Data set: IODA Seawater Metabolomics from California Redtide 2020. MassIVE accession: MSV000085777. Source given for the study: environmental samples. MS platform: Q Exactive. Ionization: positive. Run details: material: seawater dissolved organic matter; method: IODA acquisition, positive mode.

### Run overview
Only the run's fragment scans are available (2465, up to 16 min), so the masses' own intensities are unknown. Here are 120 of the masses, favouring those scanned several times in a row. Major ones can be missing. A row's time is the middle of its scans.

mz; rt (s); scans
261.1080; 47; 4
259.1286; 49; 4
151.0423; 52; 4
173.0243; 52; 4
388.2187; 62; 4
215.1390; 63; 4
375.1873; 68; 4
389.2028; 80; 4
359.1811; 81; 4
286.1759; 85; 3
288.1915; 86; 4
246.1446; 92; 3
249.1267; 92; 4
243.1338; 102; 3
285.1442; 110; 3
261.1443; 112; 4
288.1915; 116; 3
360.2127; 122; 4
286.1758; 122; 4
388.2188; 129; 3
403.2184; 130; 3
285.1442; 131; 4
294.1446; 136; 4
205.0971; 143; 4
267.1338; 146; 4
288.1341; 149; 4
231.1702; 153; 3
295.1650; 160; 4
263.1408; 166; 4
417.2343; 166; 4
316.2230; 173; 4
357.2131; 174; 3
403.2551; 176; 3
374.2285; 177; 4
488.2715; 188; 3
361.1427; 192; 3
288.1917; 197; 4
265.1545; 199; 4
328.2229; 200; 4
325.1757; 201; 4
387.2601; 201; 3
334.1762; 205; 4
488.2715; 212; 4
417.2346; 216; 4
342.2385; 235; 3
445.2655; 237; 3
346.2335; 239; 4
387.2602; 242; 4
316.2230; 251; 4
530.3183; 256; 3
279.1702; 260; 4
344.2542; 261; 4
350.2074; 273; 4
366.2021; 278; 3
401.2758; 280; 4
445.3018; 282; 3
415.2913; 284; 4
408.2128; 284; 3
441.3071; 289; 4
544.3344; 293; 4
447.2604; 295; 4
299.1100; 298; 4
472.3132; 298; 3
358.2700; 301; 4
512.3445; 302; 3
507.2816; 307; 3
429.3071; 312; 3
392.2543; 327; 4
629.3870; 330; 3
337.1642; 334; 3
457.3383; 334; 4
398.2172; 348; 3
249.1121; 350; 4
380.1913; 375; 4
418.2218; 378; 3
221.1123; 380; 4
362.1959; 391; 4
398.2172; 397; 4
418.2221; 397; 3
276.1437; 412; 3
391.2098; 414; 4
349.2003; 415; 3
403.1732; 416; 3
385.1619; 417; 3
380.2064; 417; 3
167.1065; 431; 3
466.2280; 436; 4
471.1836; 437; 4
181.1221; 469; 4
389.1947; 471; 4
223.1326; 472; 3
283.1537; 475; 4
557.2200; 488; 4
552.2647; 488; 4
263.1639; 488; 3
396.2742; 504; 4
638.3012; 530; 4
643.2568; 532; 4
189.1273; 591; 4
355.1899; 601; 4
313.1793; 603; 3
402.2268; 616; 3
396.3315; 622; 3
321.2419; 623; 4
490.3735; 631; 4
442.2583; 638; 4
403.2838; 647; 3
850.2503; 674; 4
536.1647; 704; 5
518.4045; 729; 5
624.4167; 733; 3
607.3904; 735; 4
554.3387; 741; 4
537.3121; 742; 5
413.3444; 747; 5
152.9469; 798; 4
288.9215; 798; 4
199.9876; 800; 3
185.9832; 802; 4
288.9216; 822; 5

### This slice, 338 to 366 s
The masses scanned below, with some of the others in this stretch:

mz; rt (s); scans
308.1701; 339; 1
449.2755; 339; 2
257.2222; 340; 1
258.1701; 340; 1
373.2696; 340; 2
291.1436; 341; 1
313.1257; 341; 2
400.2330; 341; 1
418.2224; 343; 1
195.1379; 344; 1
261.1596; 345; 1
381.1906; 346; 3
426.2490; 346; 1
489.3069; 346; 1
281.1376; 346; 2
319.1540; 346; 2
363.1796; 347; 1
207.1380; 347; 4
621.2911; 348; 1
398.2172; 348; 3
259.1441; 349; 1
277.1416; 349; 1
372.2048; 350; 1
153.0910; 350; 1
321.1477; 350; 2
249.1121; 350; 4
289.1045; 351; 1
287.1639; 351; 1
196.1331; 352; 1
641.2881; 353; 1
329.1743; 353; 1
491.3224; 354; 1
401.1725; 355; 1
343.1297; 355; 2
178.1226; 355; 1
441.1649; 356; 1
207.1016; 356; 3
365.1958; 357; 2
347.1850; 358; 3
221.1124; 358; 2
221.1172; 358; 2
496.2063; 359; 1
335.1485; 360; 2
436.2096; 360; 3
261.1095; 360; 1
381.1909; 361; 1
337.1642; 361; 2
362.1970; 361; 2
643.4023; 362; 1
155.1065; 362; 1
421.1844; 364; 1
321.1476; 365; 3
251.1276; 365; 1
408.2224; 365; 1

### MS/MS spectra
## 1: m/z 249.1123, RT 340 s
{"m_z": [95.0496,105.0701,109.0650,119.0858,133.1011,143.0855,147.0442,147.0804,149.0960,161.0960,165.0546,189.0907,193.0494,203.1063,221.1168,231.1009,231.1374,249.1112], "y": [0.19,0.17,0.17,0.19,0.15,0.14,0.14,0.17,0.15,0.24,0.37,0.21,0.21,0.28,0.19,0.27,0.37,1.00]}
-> Ion formula C14H17O4+; adduct and structure open. Confidence 0.99.
Peak formulas, by exact mass: 249.1112 precursor; 231.1009 C14H15O3+ (H2O lost); 221.1168 C13H17O3+ (CO lost); 203.1063 C13H15O2+ (CH2O2 lost); 193.0494 C10H9O4+ (C4H8 lost); 189.0907 C12H13O2+ (C2H4O2 lost); 165.0546 C9H9O3+ (C5H8O lost); 161.0960 C11H13O+ (C3H4O3 lost); 149.0960 C10H13O+; 147.0804 C10H11O+; 147.0442 C9H7O2+; 143.0855 C11H11+; 119.0858 C9H11+; 109.0650 C7H9O+; 105.0701 C8H9+; 95.0496 C6H7O+

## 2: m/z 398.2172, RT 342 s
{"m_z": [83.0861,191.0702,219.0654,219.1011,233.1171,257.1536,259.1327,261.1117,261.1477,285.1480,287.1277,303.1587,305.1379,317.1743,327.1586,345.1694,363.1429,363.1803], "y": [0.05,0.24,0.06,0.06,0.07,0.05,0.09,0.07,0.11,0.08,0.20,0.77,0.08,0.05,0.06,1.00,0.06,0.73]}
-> C20H32NO7+; most likely C20H28O7 as [M+NH4]+. No structure assigned. Confidence 0.98.
Peak formulas, by exact mass: 363.1803 C20H27O6+ (H2O + NH3 lost); 345.1694 C20H25O5+ (2 H2O + NH3 lost); 327.1586 C20H23O4+; 317.1743 C19H25O4+; 305.1379 C17H21O5+; 303.1587 C18H23O4+; 287.1277 C17H19O4+; 285.1480 C18H21O3+; 257.1536 C17H21O2+; 233.1171 C14H17O3+; 219.1011 C13H15O3+; 191.0702 C11H11O3+; 83.0861 C6H11+

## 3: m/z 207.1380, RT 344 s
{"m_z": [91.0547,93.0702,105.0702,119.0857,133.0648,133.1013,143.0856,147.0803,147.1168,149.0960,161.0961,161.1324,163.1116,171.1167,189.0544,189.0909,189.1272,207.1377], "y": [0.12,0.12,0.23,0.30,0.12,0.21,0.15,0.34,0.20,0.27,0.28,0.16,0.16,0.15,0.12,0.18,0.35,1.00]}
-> Ion formula C13H19O2+; adduct and structure open. Confidence 1.00.
Peak formulas, by exact mass: 207.1377 precursor; 189.1272 C13H17O+ (H2O lost); 171.1167 C13H15+ (2 H2O lost); 163.1116 C11H15O+ (C2H4O lost); 161.1324 C12H17+ (CH2O2 lost); 161.0961 C11H13O+ (C2H6O lost); 149.0960 C10H13O+ (C3H6O lost); 147.1168 C11H15+ (C2H4O2 lost); 147.0803 C10H11O+ (C3H8O lost); 143.0856 C11H11+; 133.0648 C9H9O+ (C4H10O lost); 119.0857 C9H11+ (C4H8O2 lost); 105.0702 C8H9+; 93.0702 C7H9+; 91.0547 C7H7+

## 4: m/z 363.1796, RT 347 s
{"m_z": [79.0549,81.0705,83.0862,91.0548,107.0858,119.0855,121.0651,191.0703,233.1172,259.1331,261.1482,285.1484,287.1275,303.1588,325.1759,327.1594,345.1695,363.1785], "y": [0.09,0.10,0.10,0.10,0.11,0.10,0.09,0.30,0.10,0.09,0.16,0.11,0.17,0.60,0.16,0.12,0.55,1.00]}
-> Level 4: C20H27O6+.
Peak formulas, by exact mass: 363.1785 precursor; 345.1695 C20H25O5+ (H2O lost); 327.1594 C20H23O4+ (2 H2O lost); 303.1588 C18H23O4+ (C2H4O2 lost); 287.1275 C17H19O4+ (C3H8O2 lost); 285.1484 C18H21O3+ (C2H6O3 lost); 261.1482 C16H21O3+; 259.1331 C16H19O3+; 233.1172 C14H17O3+; 191.0703 C11H11O3+; 121.0651 C8H9O+; 119.0855 C9H11+; 107.0858 C8H11+; 91.0548 C7H7+; 83.0862 C6H11+; 81.0705 C6H9+; 79.0549 C6H7+

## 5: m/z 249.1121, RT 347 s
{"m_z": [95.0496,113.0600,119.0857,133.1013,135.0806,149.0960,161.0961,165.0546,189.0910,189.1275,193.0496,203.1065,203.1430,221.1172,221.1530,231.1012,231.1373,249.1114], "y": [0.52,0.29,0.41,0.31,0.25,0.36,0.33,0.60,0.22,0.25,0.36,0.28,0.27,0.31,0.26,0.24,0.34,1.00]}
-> Ion formula C14H17O4+; adduct and structure open. Confidence 0.99.
Peak formulas, by exact mass: 249.1114 precursor; 231.1012 C14H15O3+ (H2O lost); 221.1172 C13H17O3+ (CO lost); 203.1065 C13H15O2+ (CH2O2 lost); 193.0496 C10H9O4+ (C4H8 lost); 189.0910 C12H13O2+ (C2H4O2 lost); 165.0546 C9H9O3+ (C5H8O lost); 161.0961 C11H13O+ (C3H4O3 lost); 149.0960 C10H13O+; 135.0806 C9H11O+; 119.0857 C9H11+; 113.0600 C6H9O2+; 95.0496 C6H7O+

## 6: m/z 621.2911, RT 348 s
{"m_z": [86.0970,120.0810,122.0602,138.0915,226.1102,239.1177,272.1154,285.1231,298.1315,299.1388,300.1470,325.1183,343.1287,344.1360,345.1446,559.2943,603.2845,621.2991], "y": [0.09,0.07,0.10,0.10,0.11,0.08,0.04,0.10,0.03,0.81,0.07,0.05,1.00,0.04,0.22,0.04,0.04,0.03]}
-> C33H41N4O8+; most likely C33H40N4O8 as [M+H]+. No structure assigned. Confidence 0.97. Class: Tetrapyrroles and derivatives.
Ranked candidates for C33H40N4O8 [M+H]+: 16% C=CC1=C(C)C(=O)NC1(O)Cc1[nH]c(Cc2[nH]c3c(c2C)C(=O)CC3=C2NC(C(=O)O)C(C)C2CCC(=O)O)c(CC)c1CO; 4% C=CC1=C(C)C(=O)NC1(O)Cc1[nH]c(Cc2[nH]c3c(c2C)C(=O)CC3=C2NC(CC(=O)O)C(C)C2CC(=O)O)c(CC)c1CO; 80% none of these
Peak formulas, by exact mass: 621.2991 precursor; 345.1446 C18H21N2O5+; 343.1287 C18H19N2O5+; 325.1183 C18H17N2O4+; 299.1388 C17H19N2O3+; 285.1231 C16H17N2O3+; 239.1177 C15H15N2O+; 226.1102 C14H14N2O+•; 138.0915 C8H12NO+; 122.0602 C7H8NO+; 120.0810 C8H10N+; 86.0970 C5H12N+

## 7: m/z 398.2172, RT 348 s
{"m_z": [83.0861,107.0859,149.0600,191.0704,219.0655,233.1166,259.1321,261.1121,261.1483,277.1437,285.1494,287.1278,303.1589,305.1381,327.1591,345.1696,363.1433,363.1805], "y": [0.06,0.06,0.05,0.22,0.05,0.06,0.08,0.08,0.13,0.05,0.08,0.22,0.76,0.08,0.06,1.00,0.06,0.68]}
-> C20H32NO7+; most likely C20H28O7 as [M+NH4]+. No structure assigned. Confidence 0.98.
Peak formulas, by exact mass: 363.1805 C20H27O6+ (H2O + NH3 lost); 345.1696 C20H25O5+ (2 H2O + NH3 lost); 327.1591 C20H23O4+; 305.1381 C17H21O5+; 303.1589 C18H23O4+; 287.1278 C17H19O4+; 285.1494 C18H21O3+; 277.1437 C16H21O4+; 261.1483 C16H21O3+; 233.1166 C14H17O3+; 191.0704 C11H11O3+; 149.0600 C9H9O2+; 107.0859 C8H11+; 83.0861 C6H11+

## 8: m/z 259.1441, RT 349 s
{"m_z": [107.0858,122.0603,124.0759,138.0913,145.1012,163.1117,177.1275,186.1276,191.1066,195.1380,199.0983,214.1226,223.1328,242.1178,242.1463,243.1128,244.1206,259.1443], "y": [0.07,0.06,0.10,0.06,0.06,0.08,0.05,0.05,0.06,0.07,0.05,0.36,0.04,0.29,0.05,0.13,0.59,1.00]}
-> Ion formula C15H19N2O2+; adduct and structure open. Possibly formed in the source. Confidence 0.98.
Peak formulas, by exact mass: 259.1443 precursor; 244.1206 C14H16N2O2+•; 243.1128 C14H15N2O2+ (CH4 lost); 242.1178 C15H16NO2+ (NH3 lost); 214.1226 C14H16NO+ (CH3NO lost); 191.1066 C12H15O2+ (C3H4N2 lost); 186.1276 C13H16N+ (C2H3NO2 lost); 177.1275 C12H17O+ (C3H2N2O lost); 163.1117 C11H15O+ (C4H4N2O lost); 138.0913 C8H12NO+; 124.0759 C7H10NO+; 122.0603 C7H8NO+; 107.0858 C8H11+

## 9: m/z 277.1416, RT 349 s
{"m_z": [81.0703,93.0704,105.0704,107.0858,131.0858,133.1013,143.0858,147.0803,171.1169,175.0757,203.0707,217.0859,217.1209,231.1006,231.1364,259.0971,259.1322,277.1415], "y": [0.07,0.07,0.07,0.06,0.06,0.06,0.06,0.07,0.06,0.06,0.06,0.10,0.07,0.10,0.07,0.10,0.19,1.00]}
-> Ion formula probably C14H22NaO4+. This scan alone may not settle the call. Confidence 0.77.
Peak formulas, by exact mass: 277.1415 precursor; 231.1364 C13H20NaO2+ (CH2O2 lost); 217.1209 C12H18NaO2+ (C2H4O2 lost); 175.0757 C11H11O2+; 171.1169 C13H15+; 147.0803 C10H11O+; 143.0858 C11H11+; 107.0858 C8H11+; 105.0704 C8H9+; 93.0704 C7H9+; 81.0703 C6H9+

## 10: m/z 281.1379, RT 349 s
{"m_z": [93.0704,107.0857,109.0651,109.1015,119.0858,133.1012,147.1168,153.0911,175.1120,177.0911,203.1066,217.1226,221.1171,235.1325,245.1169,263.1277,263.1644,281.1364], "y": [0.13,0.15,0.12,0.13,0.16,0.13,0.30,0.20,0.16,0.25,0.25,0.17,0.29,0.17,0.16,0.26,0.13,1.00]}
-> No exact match. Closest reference: Dihydroartemisinin, CC1CCC2C(C)C(O)OC3OC4(C)CCC1C32OO4 ([M+H-2H2O]+ 249.1485), shifted by +31.9898 (+O2). Ion formula C15H21O5+. Reads as two more oxygens. The scaffold is a hypothesis.
Peak formulas, by exact mass: 281.1364 precursor; 263.1277 C15H19O4+ (H2O lost); 245.1169 C15H17O3+ (2 H2O lost); 235.1325 C14H19O3+ (CH2O2 lost); 221.1171 C13H17O3+ (C2H4O2 lost); 217.1226 C14H17O2+ (CH2O2 + H2O lost); 203.1066 C13H15O2+ (C2H6O3 lost); 177.0911 C11H13O2+; 175.1120 C12H15O+; 153.0911 C9H13O2+; 147.1168 C11H15+; 119.0858 C9H11+; 109.0651 C7H9O+; 107.0857 C8H11+; 93.0704 C7H9+

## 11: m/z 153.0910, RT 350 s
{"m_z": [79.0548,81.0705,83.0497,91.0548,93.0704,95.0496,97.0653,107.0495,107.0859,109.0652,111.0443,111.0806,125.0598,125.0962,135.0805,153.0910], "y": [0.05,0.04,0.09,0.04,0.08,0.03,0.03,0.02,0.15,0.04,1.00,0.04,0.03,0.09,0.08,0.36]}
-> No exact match. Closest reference: 2-Methyl-5-(prop-1-en-2-yl)cyclohex-3-enone, C=C(C)C1C=CC(C)C(=O)C1 ([M+H]+ 151.1117), shifted by +1.9793 (+O -CH2). Likely C9H12O2, observed as [M+H]+. The scaffold is a hypothesis.
Peak formulas, by exact mass: 153.0910 precursor; 135.0805 C9H11O+ (H2O lost); 125.0962 C8H13O+ (CO lost); 125.0598 C7H9O2+ (C2H4 lost); 111.0806 C7H11O+ (C2H2O lost); 111.0443 C6H7O2+ (C3H6 lost); 109.0652 C7H9O+ (C2H4O lost); 107.0859 C8H11+ (CH2O2 lost); 107.0495 C7H7O+ (C2H6O lost); 97.0653 C6H9O+ (C3H4O lost); 95.0496 C6H7O+ (C3H6O lost); 93.0704 C7H9+ (C2H4O2 lost); 91.0548 C7H7+ (C2H6O2 lost); 83.0497 C5H7O+ (C4H6O lost); 81.0705 C6H9+ (C3H4O2 lost)

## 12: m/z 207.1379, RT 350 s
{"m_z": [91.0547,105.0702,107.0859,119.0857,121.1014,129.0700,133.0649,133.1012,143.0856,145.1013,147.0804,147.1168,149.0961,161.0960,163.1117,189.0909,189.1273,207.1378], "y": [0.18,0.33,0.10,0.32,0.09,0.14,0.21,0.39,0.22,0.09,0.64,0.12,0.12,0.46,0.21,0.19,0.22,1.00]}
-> Ion formula C13H19O2+; adduct and structure open. Confidence 1.00.
Peak formulas, by exact mass: 207.1378 precursor; 189.1273 C13H17O+ (H2O lost); 163.1117 C11H15O+ (C2H4O lost); 161.0960 C11H13O+ (C2H6O lost); 149.0961 C10H13O+ (C3H6O lost); 147.1168 C11H15+ (C2H4O2 lost); 147.0804 C10H11O+ (C3H8O lost); 143.0856 C11H11+; 133.0649 C9H9O+ (C4H10O lost); 129.0700 C10H9+; 119.0857 C9H11+ (C4H8O2 lost); 107.0859 C8H11+; 105.0702 C8H9+; 91.0547 C7H7+

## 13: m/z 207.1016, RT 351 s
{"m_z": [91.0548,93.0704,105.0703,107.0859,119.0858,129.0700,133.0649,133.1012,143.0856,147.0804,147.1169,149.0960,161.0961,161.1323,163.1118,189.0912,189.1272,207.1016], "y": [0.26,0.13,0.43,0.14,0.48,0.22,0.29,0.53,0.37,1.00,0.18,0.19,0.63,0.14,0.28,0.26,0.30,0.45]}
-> Ion formula C12H15O3+; adduct and structure open. Confidence 1.00.
Peak formulas, by exact mass: 207.1016 precursor; 189.0912 C12H13O2+ (H2O lost); 163.1118 C11H15O+ (CO2 lost); 161.0961 C11H13O+ (CH2O2 lost); 149.0960 C10H13O+ (C2H2O2 lost); 147.0804 C10H11O+ (C2H4O2 lost); 143.0856 C11H11+ (CH2O2 + H2O lost); 133.0649 C9H9O+ (C3H6O2 lost); 129.0700 C10H9+ (C2H6O3 lost); 119.0858 C9H11+ (C3H4O3 lost); 107.0859 C8H11+; 105.0703 C8H9+; 93.0704 C7H9+; 91.0548 C7H7+

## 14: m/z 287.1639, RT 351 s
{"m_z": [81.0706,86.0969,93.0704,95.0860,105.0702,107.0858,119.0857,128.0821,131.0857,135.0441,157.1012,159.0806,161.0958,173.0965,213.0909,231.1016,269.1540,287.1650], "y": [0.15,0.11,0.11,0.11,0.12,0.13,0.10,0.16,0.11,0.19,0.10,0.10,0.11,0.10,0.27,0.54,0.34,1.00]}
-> Level 4: C18H23O3+.
Peak formulas, by exact mass: 287.1650 precursor; 269.1540 C18H21O2+ (H2O lost); 231.1016 C14H15O3+ (C4H8 lost); 213.0909 C14H13O2+ (C4H10O lost); 173.0965 C12H13O+; 161.0958 C11H13O+; 159.0806 C11H11O+; 157.1012 C12H13+; 135.0441 C8H7O2+; 119.0857 C9H11+; 107.0858 C8H11+; 105.0702 C8H9+; 95.0860 C7H11+; 93.0704 C7H9+; 81.0706 C6H9+

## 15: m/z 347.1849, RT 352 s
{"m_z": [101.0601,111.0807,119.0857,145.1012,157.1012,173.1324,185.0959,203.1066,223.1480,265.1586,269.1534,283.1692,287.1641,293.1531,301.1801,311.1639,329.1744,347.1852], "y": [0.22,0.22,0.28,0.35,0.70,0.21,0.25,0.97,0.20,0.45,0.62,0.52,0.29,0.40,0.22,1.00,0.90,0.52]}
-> Ion formula C20H27O5+; adduct and structure open. Confidence 1.00.
Peak formulas, by exact mass: 347.1852 precursor; 329.1744 C20H25O4+ (H2O lost); 311.1639 C20H23O3+ (2 H2O lost); 301.1801 C19H25O3+ (CH2O2 lost); 293.1531 C20H21O2+ (3 H2O lost); 287.1641 C18H23O3+ (C2H4O2 lost); 283.1692 C19H23O2+ (CH2O2 + H2O lost); 269.1534 C18H21O2+ (C2H6O3 lost); 265.1586 C19H21O+; 223.1480 C17H19+; 203.1066 C13H15O2+; 185.0959 C13H13O+; 173.1324 C13H17+; 157.1012 C12H13+; 119.0857 C9H11+; 111.0807 C7H11O+; 101.0601 C5H9O2+

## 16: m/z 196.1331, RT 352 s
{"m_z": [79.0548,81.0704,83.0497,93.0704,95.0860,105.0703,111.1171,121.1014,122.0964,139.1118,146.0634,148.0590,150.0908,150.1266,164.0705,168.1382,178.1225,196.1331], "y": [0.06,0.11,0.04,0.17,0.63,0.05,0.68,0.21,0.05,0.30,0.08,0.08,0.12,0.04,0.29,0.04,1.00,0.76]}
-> Ion formula C11H18NO2+; adduct and structure open. Confidence 0.96.
Peak formulas, by exact mass: 196.1331 precursor; 178.1225 C11H16NO+ (H2O lost); 150.0908 C9H12NO+ (C2H6O lost); 139.1118 C9H15O+ (C2H3NO lost); 122.0964 C8H12N+ (C3H6O2 lost); 111.1171 C8H15+ (C3H3NO2 lost); 105.0703 C8H9+ (C3H9NO2 lost); 95.0860 C7H11+; 93.0704 C7H9+; 83.0497 C5H7O+; 81.0704 C6H9+; 79.0548 C6H7+

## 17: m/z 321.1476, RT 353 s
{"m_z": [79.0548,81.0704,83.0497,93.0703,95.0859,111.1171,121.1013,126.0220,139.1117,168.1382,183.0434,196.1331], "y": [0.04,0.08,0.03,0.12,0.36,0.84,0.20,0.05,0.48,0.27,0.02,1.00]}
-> Ion formula probably C13H25N2O5S+. Confidence 0.70. Class: Carboxylic acids and derivatives.
Peak formulas, by exact mass: 196.1331 C11H18NO2+; 168.1382 C10H18NO+; 139.1117 C9H15O+; 126.0220 C2H8NO3S+; 111.1171 C8H15+; 95.0859 C7H11+; 93.0703 C7H9+; 81.0704 C6H9+

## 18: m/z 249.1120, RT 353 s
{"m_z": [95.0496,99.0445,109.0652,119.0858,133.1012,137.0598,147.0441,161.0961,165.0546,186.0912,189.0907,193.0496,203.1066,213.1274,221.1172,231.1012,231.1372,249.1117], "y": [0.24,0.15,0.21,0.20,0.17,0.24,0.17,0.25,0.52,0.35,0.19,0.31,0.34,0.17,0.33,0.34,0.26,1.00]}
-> Ion formula C14H17O4+; adduct and structure open. Confidence 0.99.
Peak formulas, by exact mass: 249.1117 precursor; 231.1012 C14H15O3+ (H2O lost); 221.1172 C13H17O3+ (CO lost); 203.1066 C13H15O2+ (CH2O2 lost); 193.0496 C10H9O4+ (C4H8 lost); 189.0907 C12H13O2+ (C2H4O2 lost); 165.0546 C9H9O3+ (C5H8O lost); 161.0961 C11H13O+ (C3H4O3 lost); 147.0441 C9H7O2+; 137.0598 C8H9O2+; 119.0858 C9H11+; 109.0652 C7H9O+; 99.0445 C5H7O2+; 95.0496 C6H7O+

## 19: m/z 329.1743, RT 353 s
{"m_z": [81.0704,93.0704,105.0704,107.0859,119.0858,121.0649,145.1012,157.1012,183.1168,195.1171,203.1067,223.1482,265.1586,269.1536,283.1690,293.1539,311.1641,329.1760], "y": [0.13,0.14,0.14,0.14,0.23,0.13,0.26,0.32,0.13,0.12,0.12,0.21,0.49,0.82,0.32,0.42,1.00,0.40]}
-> Ion formula C20H25O4+; adduct and structure open. Confidence 1.00.
Peak formulas, by exact mass: 329.1760 precursor; 311.1641 C20H23O3+ (H2O lost); 293.1539 C20H21O2+ (2 H2O lost); 283.1690 C19H23O2+ (CH2O2 lost); 269.1536 C18H21O2+ (C2H4O2 lost); 265.1586 C19H21O+ (CH2O2 + H2O lost); 223.1482 C17H19+; 203.1067 C13H15O2+; 195.1171 C15H15+; 183.1168 C14H15+; 157.1012 C12H13+; 121.0649 C8H9O+; 119.0858 C9H11+; 107.0859 C8H11+; 105.0704 C8H9+; 93.0704 C7H9+; 81.0704 C6H9+

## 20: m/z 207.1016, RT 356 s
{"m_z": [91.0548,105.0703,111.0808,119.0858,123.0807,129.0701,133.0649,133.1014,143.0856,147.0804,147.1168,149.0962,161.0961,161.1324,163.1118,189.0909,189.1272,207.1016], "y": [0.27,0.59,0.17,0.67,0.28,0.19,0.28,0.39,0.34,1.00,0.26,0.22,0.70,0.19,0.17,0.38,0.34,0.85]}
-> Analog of Eremofortin B (CC(C)=C1CC2(C)C(=CC1=O)C1OC1C(O)C2C); mass difference -42.0470, -C3H6. Formula C12H14O3, [M+H]+. Treat the relationship as a lead only.
Peak formulas, by exact mass: 207.1016 precursor; 163.1118 C11H15O+ (CO2 lost); 161.0961 C11H13O+ (CH2O2 lost); 149.0962 C10H13O+ (C2H2O2 lost); 147.0804 C10H11O+ (C2H4O2 lost); 143.0856 C11H11+ (CH2O2 + H2O lost); 133.0649 C9H9O+ (C3H6O2 lost); 123.0807 C8H11O+ (C4H4O2 lost); 119.0858 C9H11+ (C3H4O3 lost); 105.0703 C8H9+; 91.0548 C7H7+

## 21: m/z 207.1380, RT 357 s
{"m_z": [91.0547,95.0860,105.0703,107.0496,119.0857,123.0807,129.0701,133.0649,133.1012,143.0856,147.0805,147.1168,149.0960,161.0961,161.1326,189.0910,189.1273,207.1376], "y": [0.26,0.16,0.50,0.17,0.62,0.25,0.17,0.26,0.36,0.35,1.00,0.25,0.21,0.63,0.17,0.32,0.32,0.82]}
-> Ion formula C13H19O2+; adduct and structure open. Confidence 1.00.
Peak formulas, by exact mass: 207.1376 precursor; 189.1273 C13H17O+ (H2O lost); 161.1326 C12H17+ (CH2O2 lost); 161.0961 C11H13O+ (C2H6O lost); 149.0960 C10H13O+ (C3H6O lost); 147.1168 C11H15+ (C2H4O2 lost); 147.0805 C10H11O+ (C3H8O lost); 143.0856 C11H11+; 133.0649 C9H9O+ (C4H10O lost); 129.0701 C10H9+; 123.0807 C8H11O+ (C5H8O lost); 119.0857 C9H11+ (C4H8O2 lost); 107.0496 C7H7O+; 105.0703 C8H9+; 95.0860 C7H11+; 91.0547 C7H7+

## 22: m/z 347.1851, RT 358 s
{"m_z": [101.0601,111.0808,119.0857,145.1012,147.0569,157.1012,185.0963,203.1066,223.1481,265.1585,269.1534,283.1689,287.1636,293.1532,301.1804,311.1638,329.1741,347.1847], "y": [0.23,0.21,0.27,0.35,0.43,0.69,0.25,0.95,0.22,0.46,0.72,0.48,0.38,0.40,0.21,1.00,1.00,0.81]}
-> Ion formula C20H27O5+; adduct and structure open. Confidence 1.00.
Peak formulas, by exact mass: 347.1847 precursor; 329.1741 C20H25O4+ (H2O lost); 311.1638 C20H23O3+ (2 H2O lost); 301.1804 C19H25O3+ (CH2O2 lost); 293.1532 C20H21O2+ (3 H2O lost); 287.1636 C18H23O3+ (C2H4O2 lost); 283.1689 C19H23O2+ (CH2O2 + H2O lost); 269.1534 C18H21O2+ (C2H6O3 lost); 265.1585 C19H21O+; 223.1481 C17H19+; 203.1066 C13H15O2+; 185.0963 C13H13O+; 157.1012 C12H13+; 119.0857 C9H11+; 111.0808 C7H11O+; 101.0601 C5H9O2+

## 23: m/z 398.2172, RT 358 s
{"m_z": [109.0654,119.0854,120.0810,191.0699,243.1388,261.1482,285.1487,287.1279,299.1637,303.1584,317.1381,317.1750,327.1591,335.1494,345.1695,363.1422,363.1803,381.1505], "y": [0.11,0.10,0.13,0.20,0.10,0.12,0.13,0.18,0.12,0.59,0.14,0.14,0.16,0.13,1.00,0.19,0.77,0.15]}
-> C20H32NO7+; most likely C20H28O7 as [M+NH4]+. No structure assigned. Confidence 0.96.
Peak formulas, by exact mass: 363.1803 C20H27O6+ (H2O + NH3 lost); 345.1695 C20H25O5+ (2 H2O + NH3 lost); 335.1494 C18H23O6+; 327.1591 C20H23O4+; 317.1750 C19H25O4+; 317.1381 C18H21O5+; 303.1584 C18H23O4+; 299.1637 C19H23O3+; 287.1279 C17H19O4+; 285.1487 C18H21O3+; 261.1482 C16H21O3+; 191.0699 C11H11O3+; 119.0854 C9H11+; 109.0654 C7H9O+

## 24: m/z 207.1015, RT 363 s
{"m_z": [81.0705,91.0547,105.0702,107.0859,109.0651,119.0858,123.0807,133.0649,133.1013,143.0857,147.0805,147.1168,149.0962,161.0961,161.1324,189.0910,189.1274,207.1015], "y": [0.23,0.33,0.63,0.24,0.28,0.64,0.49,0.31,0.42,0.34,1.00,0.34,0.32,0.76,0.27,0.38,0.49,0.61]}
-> Ion formula C12H15O3+; adduct and structure open. Confidence 1.00.
Peak formulas, by exact mass: 207.1015 precursor; 189.0910 C12H13O2+ (H2O lost); 161.0961 C11H13O+ (CH2O2 lost); 149.0962 C10H13O+ (C2H2O2 lost); 147.0805 C10H11O+ (C2H4O2 lost); 143.0857 C11H11+ (CH2O2 + H2O lost); 133.0649 C9H9O+ (C3H6O2 lost); 123.0807 C8H11O+ (C4H4O2 lost); 119.0858 C9H11+ (C3H4O3 lost); 109.0651 C7H9O+ (C5H6O2 lost); 107.0859 C8H11+; 105.0702 C8H9+; 91.0547 C7H7+; 81.0705 C6H9+

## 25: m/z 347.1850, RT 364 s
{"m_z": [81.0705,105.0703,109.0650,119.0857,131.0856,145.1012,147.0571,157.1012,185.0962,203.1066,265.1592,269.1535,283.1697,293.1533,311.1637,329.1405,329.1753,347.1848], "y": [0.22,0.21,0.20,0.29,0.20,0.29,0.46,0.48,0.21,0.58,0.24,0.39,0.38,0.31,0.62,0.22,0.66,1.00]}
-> Ion formula C20H27O5+; adduct and structure open. Confidence 1.00.
Peak formulas, by exact mass: 347.1848 precursor; 329.1753 C20H25O4+ (H2O lost); 311.1637 C20H23O3+ (2 H2O lost); 293.1533 C20H21O2+ (3 H2O lost); 283.1697 C19H23O2+ (CH2O2 + H2O lost); 269.1535 C18H21O2+ (C2H6O3 lost); 265.1592 C19H21O+; 203.1066 C13H15O2+; 185.0962 C13H13O+; 157.1012 C12H13+; 119.0857 C9H11+; 109.0650 C7H9O+; 105.0703 C8H9+; 81.0705 C6H9+

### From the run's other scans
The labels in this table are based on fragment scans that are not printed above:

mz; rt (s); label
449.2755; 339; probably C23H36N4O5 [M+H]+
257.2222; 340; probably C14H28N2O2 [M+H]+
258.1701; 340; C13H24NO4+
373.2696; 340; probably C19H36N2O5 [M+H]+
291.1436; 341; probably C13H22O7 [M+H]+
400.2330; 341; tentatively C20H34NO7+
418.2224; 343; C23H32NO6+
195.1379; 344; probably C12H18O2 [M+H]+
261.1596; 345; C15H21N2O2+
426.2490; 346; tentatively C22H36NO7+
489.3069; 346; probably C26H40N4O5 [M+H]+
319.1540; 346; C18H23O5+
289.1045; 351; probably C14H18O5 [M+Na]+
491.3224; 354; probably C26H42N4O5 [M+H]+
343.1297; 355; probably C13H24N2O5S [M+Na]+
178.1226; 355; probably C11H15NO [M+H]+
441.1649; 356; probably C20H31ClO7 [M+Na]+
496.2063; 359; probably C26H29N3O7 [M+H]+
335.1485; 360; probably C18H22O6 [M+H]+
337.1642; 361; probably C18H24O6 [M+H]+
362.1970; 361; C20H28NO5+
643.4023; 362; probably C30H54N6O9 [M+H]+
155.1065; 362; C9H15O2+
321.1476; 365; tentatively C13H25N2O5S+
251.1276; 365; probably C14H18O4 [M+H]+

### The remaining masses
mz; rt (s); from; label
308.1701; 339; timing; probably [M+NH4]+ of the molecule that gives 291.1436 (C13H22O7)
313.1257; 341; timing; probably [M+Na]+ of the molecule that gives 291.1436 (C13H22O7)
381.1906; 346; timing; probably [M+H]+ of the molecule that gives 398.2172 (C20H28O7)
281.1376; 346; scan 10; C15H21O5+
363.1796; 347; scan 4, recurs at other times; C20H27O6+ (perhaps background, or a peak's tail)
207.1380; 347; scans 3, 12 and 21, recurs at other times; C13H19O2+ (perhaps background, or a peak's tail)
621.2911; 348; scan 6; probably C33H40N4O8 [M+H]+
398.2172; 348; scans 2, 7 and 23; probably C20H28O7 [M+NH4]+
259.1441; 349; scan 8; C15H19N2O2+
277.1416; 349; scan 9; tentatively C14H22NaO4+
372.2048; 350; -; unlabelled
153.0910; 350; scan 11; probably C9H12O2 [M+H]+
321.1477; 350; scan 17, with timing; probably [M+H]+ of the molecule that gives 343.1297 (C13H24N2O5S)
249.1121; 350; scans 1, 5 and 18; C14H17O4+
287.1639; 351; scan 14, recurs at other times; C18H23O3+ (perhaps background, or a peak's tail)
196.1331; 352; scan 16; C11H18NO2+
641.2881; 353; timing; probably [2M+H]+ of the molecule that gives 343.1297 (C13H24N2O5S)
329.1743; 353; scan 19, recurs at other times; C20H25O4+ (perhaps background, or a peak's tail)
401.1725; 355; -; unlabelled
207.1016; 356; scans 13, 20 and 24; probably C12H14O3 [M+H]+
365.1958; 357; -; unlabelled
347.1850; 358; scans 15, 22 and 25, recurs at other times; C20H27O5+ (perhaps background, or a peak's tail)
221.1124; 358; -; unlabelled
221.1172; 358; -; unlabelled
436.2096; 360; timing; probably [M+NH4]+ of the molecule that gives 441.1649 (C20H31ClO7)
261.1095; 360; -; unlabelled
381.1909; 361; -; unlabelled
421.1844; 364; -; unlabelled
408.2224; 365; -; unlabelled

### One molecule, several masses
- At 341 s, 3 masses probably come from one molecule, C13H22O7: 291.1436 [M+H]+, 313.1257 [M+Na]+ and 308.1701 [M+NH4]+.
- At 348 s, 2 masses probably come from one molecule, C20H28O7: 398.2172 [M+NH4]+ and 381.1906 [M+H]+.
- At 355 s, 3 masses probably come from one molecule, C13H24N2O5S: 343.1297 [M+Na]+, 321.1477 [M+H]+ and 641.2881 [2M+H]+.
- At 356 s, 2 masses probably come from one molecule, C20H31ClO7: 441.1649 [M+Na]+ and 436.2096 [M+NH4]+.